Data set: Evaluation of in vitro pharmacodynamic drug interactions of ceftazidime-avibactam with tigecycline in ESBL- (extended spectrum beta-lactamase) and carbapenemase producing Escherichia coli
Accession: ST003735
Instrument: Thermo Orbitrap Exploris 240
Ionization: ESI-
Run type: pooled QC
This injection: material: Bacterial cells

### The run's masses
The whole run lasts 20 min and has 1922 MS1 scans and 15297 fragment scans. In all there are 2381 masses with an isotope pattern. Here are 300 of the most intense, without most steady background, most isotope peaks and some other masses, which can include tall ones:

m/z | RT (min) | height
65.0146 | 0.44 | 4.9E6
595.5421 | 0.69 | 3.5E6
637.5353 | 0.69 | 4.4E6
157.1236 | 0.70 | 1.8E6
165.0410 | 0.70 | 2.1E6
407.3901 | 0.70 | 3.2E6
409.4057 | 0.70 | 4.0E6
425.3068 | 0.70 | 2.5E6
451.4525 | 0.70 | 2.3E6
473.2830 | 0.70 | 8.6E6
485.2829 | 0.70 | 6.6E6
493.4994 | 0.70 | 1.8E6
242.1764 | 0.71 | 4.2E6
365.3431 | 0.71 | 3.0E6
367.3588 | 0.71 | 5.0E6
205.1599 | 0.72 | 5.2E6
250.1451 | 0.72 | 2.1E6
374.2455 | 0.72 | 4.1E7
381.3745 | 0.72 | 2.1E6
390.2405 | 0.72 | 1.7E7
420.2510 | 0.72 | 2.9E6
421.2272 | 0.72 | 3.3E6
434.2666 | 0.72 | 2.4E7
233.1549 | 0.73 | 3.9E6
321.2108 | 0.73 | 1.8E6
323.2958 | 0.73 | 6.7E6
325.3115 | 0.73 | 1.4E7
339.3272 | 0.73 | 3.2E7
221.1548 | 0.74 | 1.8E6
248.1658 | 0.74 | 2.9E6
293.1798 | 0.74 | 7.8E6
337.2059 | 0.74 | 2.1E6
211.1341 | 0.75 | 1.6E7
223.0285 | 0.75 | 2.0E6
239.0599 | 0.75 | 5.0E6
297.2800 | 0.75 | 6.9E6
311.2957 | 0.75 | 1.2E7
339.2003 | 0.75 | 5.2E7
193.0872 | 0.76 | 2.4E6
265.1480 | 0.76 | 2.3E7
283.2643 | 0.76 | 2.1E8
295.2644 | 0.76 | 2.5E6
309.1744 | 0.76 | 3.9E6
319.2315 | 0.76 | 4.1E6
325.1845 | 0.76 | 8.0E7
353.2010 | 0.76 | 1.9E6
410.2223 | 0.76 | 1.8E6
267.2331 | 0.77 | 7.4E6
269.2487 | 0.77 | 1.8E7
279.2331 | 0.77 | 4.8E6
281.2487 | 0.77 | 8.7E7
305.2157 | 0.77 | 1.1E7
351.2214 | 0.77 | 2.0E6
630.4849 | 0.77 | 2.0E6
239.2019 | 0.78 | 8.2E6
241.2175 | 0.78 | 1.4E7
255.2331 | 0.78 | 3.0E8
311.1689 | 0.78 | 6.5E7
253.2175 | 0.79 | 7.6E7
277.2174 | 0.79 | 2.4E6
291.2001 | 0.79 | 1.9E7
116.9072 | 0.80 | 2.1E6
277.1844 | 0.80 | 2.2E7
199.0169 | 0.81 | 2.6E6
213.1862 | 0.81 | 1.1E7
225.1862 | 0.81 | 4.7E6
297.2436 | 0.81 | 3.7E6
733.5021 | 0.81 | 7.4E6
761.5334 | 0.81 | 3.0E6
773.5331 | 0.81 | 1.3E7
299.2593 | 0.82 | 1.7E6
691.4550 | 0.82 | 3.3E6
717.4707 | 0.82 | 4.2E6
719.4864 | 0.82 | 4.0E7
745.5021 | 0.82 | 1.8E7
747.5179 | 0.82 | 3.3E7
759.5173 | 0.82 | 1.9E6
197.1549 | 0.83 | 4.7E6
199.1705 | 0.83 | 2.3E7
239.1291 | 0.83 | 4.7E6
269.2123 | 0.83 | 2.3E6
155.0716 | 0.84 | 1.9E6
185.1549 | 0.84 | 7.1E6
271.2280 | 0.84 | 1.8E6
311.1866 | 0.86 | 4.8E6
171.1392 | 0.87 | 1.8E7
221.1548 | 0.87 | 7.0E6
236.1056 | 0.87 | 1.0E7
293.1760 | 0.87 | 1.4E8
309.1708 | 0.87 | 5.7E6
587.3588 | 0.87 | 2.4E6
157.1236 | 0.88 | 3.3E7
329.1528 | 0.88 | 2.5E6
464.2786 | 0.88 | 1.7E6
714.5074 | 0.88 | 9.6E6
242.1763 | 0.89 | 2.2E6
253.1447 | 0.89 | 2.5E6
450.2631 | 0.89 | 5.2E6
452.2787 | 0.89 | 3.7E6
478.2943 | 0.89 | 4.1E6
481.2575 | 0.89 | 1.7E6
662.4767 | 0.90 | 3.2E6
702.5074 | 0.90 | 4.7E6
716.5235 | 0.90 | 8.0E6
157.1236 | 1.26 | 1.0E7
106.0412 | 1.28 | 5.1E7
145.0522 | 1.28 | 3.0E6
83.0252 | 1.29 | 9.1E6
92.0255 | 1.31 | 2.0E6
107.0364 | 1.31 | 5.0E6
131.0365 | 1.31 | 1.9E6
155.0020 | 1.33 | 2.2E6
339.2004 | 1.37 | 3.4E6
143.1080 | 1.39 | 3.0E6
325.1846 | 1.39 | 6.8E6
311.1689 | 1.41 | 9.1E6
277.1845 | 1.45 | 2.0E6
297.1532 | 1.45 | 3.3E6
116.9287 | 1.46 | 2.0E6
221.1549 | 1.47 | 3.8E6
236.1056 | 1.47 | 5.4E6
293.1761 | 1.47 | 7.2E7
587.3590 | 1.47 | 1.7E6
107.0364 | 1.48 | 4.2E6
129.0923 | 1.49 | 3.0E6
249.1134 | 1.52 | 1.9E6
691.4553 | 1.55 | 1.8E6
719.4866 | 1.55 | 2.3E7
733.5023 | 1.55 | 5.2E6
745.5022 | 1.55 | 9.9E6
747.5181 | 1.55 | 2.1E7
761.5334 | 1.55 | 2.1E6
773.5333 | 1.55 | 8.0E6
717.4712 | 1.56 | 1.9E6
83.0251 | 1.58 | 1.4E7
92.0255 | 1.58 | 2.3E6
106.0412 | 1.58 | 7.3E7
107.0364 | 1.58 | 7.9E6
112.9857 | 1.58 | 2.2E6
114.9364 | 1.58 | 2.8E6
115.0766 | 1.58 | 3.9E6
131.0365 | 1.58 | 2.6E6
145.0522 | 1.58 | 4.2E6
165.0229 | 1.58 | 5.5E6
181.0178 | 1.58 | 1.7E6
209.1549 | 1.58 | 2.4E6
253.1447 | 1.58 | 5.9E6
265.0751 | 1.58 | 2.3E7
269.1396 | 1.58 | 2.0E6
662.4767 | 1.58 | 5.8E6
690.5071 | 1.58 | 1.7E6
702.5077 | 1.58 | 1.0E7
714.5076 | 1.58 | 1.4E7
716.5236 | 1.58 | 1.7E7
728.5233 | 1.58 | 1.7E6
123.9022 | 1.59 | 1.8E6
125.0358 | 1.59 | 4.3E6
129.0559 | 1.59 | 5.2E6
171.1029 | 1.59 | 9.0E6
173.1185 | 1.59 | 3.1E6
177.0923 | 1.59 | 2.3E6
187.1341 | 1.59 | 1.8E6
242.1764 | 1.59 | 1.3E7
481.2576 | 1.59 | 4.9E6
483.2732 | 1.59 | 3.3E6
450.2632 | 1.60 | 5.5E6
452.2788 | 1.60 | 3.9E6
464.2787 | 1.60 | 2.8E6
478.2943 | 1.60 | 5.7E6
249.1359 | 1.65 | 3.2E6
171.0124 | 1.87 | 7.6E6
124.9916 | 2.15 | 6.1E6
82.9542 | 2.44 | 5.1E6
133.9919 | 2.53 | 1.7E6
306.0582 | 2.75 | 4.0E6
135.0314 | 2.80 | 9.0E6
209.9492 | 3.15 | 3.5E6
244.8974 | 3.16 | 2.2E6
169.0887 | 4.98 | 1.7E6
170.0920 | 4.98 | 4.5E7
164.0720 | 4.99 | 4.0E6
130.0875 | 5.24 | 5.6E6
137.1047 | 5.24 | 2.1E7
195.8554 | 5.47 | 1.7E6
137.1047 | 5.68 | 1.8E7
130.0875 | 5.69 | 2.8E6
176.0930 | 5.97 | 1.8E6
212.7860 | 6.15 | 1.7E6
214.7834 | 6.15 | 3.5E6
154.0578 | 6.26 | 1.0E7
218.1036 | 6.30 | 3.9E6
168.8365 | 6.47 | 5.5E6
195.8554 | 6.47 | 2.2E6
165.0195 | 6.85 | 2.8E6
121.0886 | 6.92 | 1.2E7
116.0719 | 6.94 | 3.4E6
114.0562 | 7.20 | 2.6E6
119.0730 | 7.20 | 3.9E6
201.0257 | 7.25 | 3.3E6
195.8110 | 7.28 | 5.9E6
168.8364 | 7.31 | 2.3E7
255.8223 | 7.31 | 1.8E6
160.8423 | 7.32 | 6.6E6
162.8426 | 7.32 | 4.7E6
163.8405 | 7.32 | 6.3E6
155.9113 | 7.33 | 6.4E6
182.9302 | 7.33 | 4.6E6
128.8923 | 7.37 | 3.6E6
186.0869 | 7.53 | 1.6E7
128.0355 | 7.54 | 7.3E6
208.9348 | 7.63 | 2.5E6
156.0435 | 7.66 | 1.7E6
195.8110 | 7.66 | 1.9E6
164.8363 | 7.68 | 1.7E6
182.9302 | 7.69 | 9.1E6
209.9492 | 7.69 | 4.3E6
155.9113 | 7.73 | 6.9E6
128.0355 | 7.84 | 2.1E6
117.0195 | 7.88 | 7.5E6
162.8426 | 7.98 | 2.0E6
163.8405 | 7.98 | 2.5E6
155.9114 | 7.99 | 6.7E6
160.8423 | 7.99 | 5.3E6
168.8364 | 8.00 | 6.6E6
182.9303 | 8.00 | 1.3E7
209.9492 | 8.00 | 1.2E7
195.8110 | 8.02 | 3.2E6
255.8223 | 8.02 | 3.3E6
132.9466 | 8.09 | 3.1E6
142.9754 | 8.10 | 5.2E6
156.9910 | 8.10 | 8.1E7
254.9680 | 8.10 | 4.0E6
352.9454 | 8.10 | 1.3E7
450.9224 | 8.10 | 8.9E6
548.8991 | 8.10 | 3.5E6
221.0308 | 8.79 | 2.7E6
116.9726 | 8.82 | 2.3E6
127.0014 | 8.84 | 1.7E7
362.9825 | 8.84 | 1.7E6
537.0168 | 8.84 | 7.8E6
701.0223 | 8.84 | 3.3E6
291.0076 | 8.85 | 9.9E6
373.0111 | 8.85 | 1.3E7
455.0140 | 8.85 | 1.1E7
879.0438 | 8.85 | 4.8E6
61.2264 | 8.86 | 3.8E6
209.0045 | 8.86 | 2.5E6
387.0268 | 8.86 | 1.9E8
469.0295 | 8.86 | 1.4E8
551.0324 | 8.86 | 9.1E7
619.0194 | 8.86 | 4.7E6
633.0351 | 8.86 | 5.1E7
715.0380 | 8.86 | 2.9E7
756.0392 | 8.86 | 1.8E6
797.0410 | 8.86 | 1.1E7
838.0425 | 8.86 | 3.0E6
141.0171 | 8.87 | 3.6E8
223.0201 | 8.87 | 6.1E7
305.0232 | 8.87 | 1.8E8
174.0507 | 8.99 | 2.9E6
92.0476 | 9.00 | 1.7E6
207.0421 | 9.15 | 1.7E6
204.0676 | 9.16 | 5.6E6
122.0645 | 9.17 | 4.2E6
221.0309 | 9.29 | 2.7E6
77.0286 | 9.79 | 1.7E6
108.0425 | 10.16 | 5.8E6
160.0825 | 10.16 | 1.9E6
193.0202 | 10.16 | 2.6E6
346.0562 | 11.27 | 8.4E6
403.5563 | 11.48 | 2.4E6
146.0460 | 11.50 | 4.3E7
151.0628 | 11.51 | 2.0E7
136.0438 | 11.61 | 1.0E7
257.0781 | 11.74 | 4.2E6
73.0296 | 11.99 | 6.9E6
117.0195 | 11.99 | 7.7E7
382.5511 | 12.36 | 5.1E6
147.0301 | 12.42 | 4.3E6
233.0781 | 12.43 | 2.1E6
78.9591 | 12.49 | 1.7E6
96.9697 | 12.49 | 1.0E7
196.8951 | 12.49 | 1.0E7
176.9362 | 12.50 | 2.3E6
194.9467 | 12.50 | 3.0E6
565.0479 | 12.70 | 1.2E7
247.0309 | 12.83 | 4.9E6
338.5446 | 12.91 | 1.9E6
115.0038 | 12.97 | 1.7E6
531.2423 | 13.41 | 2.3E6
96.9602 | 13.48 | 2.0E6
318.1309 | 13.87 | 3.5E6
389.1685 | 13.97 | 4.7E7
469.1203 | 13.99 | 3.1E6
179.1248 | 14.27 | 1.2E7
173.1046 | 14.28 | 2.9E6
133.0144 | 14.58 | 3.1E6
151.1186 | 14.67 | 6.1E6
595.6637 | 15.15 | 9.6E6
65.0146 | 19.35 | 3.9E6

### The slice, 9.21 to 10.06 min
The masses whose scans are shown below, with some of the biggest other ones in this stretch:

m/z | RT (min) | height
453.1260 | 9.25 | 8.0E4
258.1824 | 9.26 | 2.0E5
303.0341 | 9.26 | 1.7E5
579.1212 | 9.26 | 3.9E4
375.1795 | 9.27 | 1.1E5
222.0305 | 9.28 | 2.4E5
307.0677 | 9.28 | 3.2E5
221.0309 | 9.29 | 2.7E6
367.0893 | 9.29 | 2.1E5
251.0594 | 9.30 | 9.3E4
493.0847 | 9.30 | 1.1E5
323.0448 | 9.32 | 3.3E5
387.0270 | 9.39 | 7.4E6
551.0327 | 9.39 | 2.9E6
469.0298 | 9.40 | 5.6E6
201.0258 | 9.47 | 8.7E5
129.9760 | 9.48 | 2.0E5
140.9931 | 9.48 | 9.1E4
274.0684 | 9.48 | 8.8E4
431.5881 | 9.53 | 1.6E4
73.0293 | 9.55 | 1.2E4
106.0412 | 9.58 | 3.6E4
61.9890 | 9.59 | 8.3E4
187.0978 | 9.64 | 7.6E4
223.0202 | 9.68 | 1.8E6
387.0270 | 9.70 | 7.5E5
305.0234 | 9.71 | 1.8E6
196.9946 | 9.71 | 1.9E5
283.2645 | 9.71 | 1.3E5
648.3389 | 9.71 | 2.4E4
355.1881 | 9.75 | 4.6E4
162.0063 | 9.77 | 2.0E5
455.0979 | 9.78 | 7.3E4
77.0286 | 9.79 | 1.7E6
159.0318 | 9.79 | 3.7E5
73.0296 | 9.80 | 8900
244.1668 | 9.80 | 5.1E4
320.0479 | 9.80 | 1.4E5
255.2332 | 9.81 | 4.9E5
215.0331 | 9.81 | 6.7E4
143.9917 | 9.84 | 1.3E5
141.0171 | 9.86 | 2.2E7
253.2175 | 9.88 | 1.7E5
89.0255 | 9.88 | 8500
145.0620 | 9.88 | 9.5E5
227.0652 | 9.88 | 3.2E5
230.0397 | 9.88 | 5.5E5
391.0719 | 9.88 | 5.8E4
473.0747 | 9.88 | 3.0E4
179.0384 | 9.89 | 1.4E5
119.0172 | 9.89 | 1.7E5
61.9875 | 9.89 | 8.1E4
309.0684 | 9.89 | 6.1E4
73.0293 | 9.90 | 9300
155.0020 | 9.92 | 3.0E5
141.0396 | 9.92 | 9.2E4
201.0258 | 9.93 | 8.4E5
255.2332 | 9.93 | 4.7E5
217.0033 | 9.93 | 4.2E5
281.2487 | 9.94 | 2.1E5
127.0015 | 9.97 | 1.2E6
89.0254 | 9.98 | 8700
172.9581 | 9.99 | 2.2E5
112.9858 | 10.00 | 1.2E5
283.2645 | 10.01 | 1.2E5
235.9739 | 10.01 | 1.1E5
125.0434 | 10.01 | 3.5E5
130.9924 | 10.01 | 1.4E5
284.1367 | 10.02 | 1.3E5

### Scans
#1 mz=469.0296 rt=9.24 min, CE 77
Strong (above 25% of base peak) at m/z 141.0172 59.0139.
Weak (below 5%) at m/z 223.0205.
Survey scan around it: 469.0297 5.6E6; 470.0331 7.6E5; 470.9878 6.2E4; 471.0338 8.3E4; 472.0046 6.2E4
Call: Reads as salt cluster ion (C12H18O12Na5-).

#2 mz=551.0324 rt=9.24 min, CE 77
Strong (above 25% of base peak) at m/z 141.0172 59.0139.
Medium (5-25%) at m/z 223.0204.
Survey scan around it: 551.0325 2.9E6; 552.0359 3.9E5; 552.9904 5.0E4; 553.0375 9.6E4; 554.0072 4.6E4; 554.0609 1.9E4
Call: Reads as salt cluster ion (C14H21O14Na6-).

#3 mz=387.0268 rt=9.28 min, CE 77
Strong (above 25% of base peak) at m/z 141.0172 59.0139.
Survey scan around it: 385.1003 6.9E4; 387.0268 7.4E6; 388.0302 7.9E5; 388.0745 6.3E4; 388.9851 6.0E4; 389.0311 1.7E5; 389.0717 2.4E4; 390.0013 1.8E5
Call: Reads as salt cluster ion (C10H15O10Na4-).

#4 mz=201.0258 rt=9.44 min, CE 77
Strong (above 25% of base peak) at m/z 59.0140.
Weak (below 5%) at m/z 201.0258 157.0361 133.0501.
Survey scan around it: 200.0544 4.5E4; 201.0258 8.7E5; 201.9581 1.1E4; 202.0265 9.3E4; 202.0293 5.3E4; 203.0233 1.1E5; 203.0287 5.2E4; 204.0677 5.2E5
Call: Candidate ion formulas, none certain: C5H13O4S2- 0.22.

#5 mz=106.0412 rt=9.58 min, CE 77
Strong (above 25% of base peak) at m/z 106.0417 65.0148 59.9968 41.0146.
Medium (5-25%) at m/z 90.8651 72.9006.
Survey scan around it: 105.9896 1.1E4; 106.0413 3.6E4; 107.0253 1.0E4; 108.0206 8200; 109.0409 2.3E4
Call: Ion C5H4N3-, likely [M-H]- of C5H5N3; structure open.

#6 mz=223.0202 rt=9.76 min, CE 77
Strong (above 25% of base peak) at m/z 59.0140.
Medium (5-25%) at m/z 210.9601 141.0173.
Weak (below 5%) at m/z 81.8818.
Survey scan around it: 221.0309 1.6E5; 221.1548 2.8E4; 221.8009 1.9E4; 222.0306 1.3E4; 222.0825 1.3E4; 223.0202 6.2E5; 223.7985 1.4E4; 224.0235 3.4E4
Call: Reads as salt cluster ion (C6H9O6Na2-).

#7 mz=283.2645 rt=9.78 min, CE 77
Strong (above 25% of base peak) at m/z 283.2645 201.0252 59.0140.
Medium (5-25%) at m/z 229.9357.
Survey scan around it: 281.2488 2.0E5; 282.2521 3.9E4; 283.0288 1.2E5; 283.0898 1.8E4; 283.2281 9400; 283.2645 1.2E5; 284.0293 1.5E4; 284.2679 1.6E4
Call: Ion C18H35O2-, likely [M-H]- of C18H36O2; structure open. The spectrum may be mixed.
Ranked candidates for C18H36O2 [M-H]-: Palmityl acetate, CCCCCCCCCCCCCCCCOC(C)=O 0.28; something else 0.72

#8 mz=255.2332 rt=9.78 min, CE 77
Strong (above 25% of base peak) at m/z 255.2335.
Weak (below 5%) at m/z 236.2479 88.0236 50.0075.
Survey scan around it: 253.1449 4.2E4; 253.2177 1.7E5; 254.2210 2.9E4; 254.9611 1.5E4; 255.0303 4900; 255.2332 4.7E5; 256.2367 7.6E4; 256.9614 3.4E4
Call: Composition C16H31O2-; not identified further.

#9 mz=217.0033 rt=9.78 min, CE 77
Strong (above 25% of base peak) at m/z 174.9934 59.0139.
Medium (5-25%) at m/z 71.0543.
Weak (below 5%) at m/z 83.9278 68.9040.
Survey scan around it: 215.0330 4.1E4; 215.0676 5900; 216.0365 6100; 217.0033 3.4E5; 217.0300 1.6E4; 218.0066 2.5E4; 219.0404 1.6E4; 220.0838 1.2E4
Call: Losses from the precursor: C2H2O to 174.9934. Candidate ion formulas, none certain: C4H11O6P2- 0.16.

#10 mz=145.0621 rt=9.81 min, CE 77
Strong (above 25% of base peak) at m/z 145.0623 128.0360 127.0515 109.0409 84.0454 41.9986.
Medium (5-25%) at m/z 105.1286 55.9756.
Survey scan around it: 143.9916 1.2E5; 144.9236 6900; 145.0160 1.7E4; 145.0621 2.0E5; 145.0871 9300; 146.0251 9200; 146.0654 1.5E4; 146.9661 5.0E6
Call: Losses from the precursor: NH3 to 128.0360, H2O to 127.0515, 2 H2O to 109.0409. [M-H]- of C5H10N2O3, probably Glutamine, NC(=O)CCC(N)C(=O)O.
Ranked candidates for C5H10N2O3 [M-H]-: Glutamine, NC(=O)CCC(N)C(=O)O 0.90; something else 0.10

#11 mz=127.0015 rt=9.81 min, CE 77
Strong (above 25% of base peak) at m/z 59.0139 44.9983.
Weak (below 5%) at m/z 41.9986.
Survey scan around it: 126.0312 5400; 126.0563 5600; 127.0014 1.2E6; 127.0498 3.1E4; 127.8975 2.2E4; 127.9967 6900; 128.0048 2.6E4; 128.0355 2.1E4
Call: Reads as salt cluster ion (C3H4O4Na-).

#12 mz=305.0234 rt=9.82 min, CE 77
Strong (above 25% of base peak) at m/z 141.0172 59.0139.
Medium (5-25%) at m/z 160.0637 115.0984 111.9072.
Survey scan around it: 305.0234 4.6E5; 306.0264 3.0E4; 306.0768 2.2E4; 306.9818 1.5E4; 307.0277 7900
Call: Reads as salt cluster ion (C8H12O8Na3-). This scan alone may not settle the call.

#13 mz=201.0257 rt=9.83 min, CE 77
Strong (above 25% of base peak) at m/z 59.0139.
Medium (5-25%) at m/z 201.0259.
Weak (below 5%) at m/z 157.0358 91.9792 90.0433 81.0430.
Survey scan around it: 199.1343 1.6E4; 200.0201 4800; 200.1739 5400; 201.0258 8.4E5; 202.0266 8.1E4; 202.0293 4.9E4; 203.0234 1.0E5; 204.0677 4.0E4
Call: Candidate ion formulas, none certain: C5H13O4S2- 0.15.

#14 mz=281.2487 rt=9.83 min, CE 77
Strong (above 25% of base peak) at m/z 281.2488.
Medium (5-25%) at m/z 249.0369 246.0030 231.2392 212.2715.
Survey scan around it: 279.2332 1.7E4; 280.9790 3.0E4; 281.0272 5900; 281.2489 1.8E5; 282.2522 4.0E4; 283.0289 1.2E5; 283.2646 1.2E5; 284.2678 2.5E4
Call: Composition C18H33O2-; not identified further.

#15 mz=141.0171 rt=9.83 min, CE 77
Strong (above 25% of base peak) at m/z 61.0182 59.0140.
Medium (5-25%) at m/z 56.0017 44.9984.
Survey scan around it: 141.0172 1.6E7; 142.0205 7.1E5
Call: Tentative composition C4H6NaO4-. This ion alone may not settle the call. Much of the strong signal is not assigned to this ion.

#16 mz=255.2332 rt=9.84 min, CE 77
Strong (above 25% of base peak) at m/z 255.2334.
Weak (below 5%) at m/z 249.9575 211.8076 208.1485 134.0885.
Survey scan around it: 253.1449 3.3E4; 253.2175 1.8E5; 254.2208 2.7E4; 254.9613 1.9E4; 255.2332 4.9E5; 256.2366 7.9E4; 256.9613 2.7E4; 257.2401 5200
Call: Composition C16H31O2-; not identified further.

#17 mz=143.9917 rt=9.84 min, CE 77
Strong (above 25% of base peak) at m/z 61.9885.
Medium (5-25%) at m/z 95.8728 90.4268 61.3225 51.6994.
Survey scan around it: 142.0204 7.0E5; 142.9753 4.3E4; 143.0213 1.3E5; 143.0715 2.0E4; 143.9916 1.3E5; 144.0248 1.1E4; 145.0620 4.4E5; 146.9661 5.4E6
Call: Reads as salt cluster ion (C2H3NO5Na-). This scan alone may not settle the call.

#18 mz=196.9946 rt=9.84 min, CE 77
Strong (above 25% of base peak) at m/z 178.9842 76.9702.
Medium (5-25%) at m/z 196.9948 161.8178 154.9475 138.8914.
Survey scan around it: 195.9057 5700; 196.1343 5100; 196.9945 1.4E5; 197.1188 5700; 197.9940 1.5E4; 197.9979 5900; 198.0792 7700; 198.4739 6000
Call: Reads as inorganic or metal-containing ion. This scan alone may not settle the call.

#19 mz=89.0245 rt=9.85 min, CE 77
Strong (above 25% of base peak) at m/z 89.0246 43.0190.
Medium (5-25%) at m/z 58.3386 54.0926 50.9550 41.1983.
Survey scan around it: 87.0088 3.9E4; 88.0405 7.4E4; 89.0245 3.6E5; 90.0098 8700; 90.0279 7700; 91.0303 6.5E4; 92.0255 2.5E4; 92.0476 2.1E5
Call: Losses from the precursor: CH2O2 to 43.0190. Composition C3H5O3-; not identified further. This scan alone may not settle the call.

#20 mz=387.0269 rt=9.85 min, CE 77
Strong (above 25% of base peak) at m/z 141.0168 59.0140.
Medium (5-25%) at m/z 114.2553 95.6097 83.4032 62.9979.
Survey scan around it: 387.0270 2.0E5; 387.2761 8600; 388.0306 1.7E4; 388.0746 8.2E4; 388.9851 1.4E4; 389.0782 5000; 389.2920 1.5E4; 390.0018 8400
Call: Reads as salt cluster ion (C10H15O10Na4-). This scan alone may not settle the call.

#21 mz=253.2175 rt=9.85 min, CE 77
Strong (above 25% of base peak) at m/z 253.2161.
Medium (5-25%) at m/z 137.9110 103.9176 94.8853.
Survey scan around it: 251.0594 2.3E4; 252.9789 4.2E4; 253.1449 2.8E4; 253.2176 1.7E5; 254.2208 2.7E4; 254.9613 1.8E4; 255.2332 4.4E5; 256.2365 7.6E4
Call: Composition C16H29O2-; not identified further.

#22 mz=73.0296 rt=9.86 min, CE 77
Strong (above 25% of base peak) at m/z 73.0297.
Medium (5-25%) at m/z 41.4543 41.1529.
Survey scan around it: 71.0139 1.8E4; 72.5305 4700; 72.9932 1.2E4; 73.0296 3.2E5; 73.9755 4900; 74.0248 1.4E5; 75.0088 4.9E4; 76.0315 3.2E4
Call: Composition C3H5O2-; not identified further. This scan alone may not settle the call.

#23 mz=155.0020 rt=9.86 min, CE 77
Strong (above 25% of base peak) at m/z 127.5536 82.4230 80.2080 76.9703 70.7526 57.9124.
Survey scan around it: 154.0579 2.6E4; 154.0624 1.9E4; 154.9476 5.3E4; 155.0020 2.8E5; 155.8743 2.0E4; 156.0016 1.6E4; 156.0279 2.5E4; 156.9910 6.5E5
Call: Tentative composition C3H7O5S-. This scan alone may not settle the call. Much of the strong signal is not assigned to this ion.

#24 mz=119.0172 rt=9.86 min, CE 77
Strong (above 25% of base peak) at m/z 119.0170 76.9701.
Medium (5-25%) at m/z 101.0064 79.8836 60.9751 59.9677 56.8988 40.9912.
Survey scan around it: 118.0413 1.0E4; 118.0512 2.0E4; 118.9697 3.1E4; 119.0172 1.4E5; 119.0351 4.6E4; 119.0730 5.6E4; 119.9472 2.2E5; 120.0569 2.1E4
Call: Losses from the precursor: C3H6 to 76.9701. Tentative composition C4H7O2S-. The spectrum may be mixed.

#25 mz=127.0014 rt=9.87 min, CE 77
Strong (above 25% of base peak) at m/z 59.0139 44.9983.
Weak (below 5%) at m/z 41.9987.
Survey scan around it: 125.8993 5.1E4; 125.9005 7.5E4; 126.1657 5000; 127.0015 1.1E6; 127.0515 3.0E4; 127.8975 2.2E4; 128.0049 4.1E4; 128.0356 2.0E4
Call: Reads as salt cluster ion (C3H4O4Na-).

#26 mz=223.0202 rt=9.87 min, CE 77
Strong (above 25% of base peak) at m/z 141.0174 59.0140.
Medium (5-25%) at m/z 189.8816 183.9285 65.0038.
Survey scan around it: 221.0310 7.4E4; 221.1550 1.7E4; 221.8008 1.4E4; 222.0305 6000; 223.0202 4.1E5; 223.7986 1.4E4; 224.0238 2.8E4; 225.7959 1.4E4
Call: Reads as salt cluster ion (C6H9O6Na2-). This scan alone may not settle the call.

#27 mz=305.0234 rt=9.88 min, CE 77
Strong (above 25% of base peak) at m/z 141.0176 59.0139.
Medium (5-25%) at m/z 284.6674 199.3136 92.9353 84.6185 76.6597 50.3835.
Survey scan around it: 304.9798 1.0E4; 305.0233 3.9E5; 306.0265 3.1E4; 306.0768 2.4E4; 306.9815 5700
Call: Reads as salt cluster ion (C8H12O8Na3-). This scan alone may not settle the call.

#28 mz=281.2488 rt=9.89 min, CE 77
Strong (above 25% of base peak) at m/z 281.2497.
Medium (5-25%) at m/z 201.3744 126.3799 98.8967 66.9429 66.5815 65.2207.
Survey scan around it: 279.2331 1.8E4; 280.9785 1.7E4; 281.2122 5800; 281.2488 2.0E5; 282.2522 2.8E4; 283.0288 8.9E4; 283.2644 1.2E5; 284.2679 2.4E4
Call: Composition C18H33O2-; not identified further. This scan alone may not settle the call.

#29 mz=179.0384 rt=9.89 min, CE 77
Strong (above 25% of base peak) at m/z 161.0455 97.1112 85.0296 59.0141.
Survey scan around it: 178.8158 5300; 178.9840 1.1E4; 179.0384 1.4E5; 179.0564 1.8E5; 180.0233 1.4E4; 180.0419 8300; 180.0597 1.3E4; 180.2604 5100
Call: Ion C6H11O4S-, likely [M-H]- of C6H12O4S; structure open. The spectrum may be mixed.

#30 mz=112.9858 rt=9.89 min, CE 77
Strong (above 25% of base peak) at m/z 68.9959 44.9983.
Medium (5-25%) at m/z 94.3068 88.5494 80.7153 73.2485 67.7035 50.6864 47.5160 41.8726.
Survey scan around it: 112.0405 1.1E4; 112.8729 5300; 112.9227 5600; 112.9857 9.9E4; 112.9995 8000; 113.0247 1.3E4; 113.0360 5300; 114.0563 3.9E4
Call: Losses from the precursor: CO2 to 68.9959. [M-H]- of C2HF3O2, probably Trifluoroacetic acid, O=C(O)C(F)(F)F. Much of the strong signal is not assigned to this ion.

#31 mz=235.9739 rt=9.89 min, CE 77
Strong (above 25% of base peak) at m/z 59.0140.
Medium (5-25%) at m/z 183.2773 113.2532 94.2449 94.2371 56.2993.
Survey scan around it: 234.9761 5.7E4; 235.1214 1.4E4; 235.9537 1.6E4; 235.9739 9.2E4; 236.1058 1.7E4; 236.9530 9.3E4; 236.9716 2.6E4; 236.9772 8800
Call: Reads as inorganic or metal-containing ion. This scan alone may not settle the call.

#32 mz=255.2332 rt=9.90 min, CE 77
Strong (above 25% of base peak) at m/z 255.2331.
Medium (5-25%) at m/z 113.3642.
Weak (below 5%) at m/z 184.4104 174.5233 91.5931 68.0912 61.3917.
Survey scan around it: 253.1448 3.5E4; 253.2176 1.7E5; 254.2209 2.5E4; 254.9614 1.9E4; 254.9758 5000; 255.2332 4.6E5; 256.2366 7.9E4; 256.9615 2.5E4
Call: Composition C16H31O2-; not identified further. This scan alone may not settle the call.

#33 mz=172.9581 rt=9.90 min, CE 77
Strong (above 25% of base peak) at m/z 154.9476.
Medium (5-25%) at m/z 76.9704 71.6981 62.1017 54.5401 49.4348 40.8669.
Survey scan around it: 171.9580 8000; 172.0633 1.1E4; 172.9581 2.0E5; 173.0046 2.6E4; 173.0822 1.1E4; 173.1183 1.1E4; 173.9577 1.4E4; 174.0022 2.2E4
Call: Losses from the precursor: H2O to 154.9476. Composition C2H5O5S2-; not identified further. This scan alone may not settle the call.

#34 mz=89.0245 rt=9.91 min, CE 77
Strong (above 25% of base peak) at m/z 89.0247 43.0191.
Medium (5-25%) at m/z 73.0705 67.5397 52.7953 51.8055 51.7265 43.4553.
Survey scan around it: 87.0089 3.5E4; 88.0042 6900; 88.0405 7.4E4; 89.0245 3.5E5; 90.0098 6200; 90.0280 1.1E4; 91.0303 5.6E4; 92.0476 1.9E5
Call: Losses from the precursor: CH2O2 to 43.0191. Composition C3H5O3-; not identified further. This scan alone may not settle the call.

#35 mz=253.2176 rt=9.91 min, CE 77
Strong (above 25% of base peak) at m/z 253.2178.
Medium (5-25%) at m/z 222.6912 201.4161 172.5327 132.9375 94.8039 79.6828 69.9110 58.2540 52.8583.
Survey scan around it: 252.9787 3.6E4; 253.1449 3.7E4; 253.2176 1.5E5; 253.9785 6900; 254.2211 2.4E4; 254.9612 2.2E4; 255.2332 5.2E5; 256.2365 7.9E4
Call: Composition C16H29O2-; not identified further. This scan alone may not settle the call. Much of the strong signal is not assigned to this ion.

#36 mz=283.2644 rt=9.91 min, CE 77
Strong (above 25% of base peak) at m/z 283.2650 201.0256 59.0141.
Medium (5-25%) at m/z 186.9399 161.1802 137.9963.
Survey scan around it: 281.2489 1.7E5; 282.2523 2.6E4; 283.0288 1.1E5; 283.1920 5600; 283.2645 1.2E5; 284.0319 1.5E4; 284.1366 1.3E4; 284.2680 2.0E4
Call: Ion C18H35O2-, likely [M-H]- of C18H36O2; structure open. The spectrum may be mixed.

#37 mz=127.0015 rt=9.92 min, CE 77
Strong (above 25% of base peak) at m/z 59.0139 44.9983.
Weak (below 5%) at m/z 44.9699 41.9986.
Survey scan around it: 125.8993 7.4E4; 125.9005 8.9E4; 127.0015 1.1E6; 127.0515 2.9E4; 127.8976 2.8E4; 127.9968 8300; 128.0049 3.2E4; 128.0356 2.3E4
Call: Reads as salt cluster ion (C3H4O4Na-).

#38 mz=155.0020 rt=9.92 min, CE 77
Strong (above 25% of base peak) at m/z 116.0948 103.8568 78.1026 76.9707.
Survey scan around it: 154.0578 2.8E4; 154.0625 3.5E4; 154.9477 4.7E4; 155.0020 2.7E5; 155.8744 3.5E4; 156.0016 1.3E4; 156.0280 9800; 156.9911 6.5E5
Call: Tentative composition C3H7O5S-.

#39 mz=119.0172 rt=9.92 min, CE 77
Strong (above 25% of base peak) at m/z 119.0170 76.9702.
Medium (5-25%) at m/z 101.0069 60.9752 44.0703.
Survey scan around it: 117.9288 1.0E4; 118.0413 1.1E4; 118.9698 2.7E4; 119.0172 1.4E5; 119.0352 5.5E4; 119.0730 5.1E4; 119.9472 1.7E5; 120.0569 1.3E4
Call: Losses from the precursor: C3H6 to 76.9702. Tentative composition C4H7O2S-. The spectrum may be mixed.

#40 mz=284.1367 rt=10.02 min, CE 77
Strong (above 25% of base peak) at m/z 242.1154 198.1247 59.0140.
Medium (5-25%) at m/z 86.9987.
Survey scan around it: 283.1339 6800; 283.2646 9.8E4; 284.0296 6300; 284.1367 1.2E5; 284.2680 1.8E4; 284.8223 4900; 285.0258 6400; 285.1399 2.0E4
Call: Tentative composition C11H18N5O4-.
Ranked candidates for C11H19N5O4 [M-H]-: NC(N)=NCCCC(NC(=O)C1CCC(=O)N1)C(=O)O 0.22; something else 0.78

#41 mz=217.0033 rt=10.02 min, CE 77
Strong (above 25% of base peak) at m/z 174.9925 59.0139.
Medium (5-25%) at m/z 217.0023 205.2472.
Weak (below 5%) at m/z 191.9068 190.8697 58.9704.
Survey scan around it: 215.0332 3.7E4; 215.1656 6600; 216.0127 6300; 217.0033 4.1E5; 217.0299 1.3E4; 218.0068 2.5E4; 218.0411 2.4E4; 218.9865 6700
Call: Losses from the precursor: C2H2O to 174.9925.

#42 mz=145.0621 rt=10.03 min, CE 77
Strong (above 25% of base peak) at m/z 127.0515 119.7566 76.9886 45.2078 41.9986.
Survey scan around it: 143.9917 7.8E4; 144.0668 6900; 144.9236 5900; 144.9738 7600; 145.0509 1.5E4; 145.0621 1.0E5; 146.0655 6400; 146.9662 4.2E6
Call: Losses from the precursor: H2O to 127.0515. Ion C5H9N2O3-, likely [M-H]- of C5H10N2O3; structure open.
Ranked candidates for C5H10N2O3 [M-H]-: Glutamine, NC(=O)CCC(N)C(=O)O 0.30; something else 0.70

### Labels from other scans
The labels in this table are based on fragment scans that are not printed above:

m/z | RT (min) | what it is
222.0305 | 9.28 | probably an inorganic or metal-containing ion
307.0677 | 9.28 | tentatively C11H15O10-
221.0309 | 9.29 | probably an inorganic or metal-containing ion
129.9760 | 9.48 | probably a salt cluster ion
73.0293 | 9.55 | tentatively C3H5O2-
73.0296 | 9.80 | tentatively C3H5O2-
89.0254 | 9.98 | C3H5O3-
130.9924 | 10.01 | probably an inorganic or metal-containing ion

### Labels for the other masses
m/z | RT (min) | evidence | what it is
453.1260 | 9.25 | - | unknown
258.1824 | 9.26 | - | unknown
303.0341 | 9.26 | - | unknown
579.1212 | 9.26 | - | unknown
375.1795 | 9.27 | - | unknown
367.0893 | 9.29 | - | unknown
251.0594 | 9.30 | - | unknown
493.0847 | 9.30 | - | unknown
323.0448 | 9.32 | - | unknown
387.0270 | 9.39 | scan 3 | probably a salt cluster ion
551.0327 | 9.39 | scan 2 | probably a salt cluster ion
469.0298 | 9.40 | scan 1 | probably a salt cluster ion
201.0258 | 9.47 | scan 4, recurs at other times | unknown (perhaps background, or a peak's tail)
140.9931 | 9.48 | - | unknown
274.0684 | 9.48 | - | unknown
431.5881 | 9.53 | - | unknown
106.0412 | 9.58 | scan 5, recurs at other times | probably C5H5N3 [M-H]- (perhaps background, or a peak's tail)
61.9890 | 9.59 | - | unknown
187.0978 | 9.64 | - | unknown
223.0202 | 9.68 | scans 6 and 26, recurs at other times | probably a salt cluster ion (perhaps background, or a peak's tail)
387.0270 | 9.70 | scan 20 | probably a salt cluster ion
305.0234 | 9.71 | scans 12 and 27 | probably a salt cluster ion
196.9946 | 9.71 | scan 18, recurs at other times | probably an inorganic or metal-containing ion (perhaps background, or a peak's tail)
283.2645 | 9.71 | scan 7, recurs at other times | probably C18H36O2 [M-H]- (the spectrum may be mixed) (perhaps background, or a peak's tail)
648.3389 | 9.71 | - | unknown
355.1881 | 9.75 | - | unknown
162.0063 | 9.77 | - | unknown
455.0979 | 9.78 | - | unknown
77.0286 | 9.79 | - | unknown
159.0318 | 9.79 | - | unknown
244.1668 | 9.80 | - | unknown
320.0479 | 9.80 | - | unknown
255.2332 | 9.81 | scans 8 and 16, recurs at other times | probably C16H31O2- (perhaps background, or a peak's tail)
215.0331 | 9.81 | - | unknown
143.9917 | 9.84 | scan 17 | probably a salt cluster ion
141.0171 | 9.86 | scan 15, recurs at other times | tentatively C4H6NaO4- (the spectrum may be mixed) (perhaps background, or a peak's tail)
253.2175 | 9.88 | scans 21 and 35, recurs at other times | probably C16H29O2- (perhaps background, or a peak's tail)
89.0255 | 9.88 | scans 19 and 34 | probably C3H5O3-
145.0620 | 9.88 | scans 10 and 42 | likely Glutamine, C5H10N2O3 [M-H]-
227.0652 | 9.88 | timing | probably [M-H+CH3COONa]- of the molecule that gives 145.0620 (likely Glutamine)
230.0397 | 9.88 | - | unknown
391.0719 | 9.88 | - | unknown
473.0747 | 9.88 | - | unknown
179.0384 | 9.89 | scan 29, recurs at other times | probably C6H12O4S [M-H]- (the spectrum may be mixed) (perhaps background, or a peak's tail)
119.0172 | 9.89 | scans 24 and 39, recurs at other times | tentatively C4H7O2S- (the spectrum may be mixed) (perhaps background, or a peak's tail)
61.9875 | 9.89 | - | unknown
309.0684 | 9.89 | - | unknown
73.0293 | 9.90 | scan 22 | probably C3H5O2-
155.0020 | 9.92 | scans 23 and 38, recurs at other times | tentatively C3H7O5S- (the spectrum may be mixed) (perhaps background, or a peak's tail)
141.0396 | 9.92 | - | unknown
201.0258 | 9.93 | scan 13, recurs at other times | unknown (perhaps background, or a peak's tail)
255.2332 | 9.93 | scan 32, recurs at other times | probably C16H31O2- (perhaps background, or a peak's tail)
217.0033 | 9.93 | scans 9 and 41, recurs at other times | unknown (perhaps background, or a peak's tail)
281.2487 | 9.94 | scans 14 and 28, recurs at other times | probably C18H33O2- (perhaps background, or a peak's tail)
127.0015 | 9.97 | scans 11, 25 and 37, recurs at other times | probably a salt cluster ion (perhaps background, or a peak's tail)
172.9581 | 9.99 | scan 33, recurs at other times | probably C2H5O5S2- (perhaps background, or a peak's tail)
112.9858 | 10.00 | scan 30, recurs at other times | likely Trifluoroacetic acid, C2HF3O2 [M-H]- (the spectrum may be mixed), usually a lab contaminant (perhaps background, or a peak's tail)
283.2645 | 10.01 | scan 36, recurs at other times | probably C18H36O2 [M-H]- (the spectrum may be mixed) (perhaps background, or a peak's tail)
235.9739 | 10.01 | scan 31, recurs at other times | probably an inorganic or metal-containing ion (perhaps background, or a peak's tail)
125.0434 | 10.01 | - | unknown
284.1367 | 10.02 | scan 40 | tentatively C11H18N5O4-

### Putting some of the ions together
- At 9.88 min, 2 masses probably come from one molecule, likely Glutamine (C5H10N2O3): 145.0620 [M-H]- and 227.0652 [M-H+CH3COONa]-.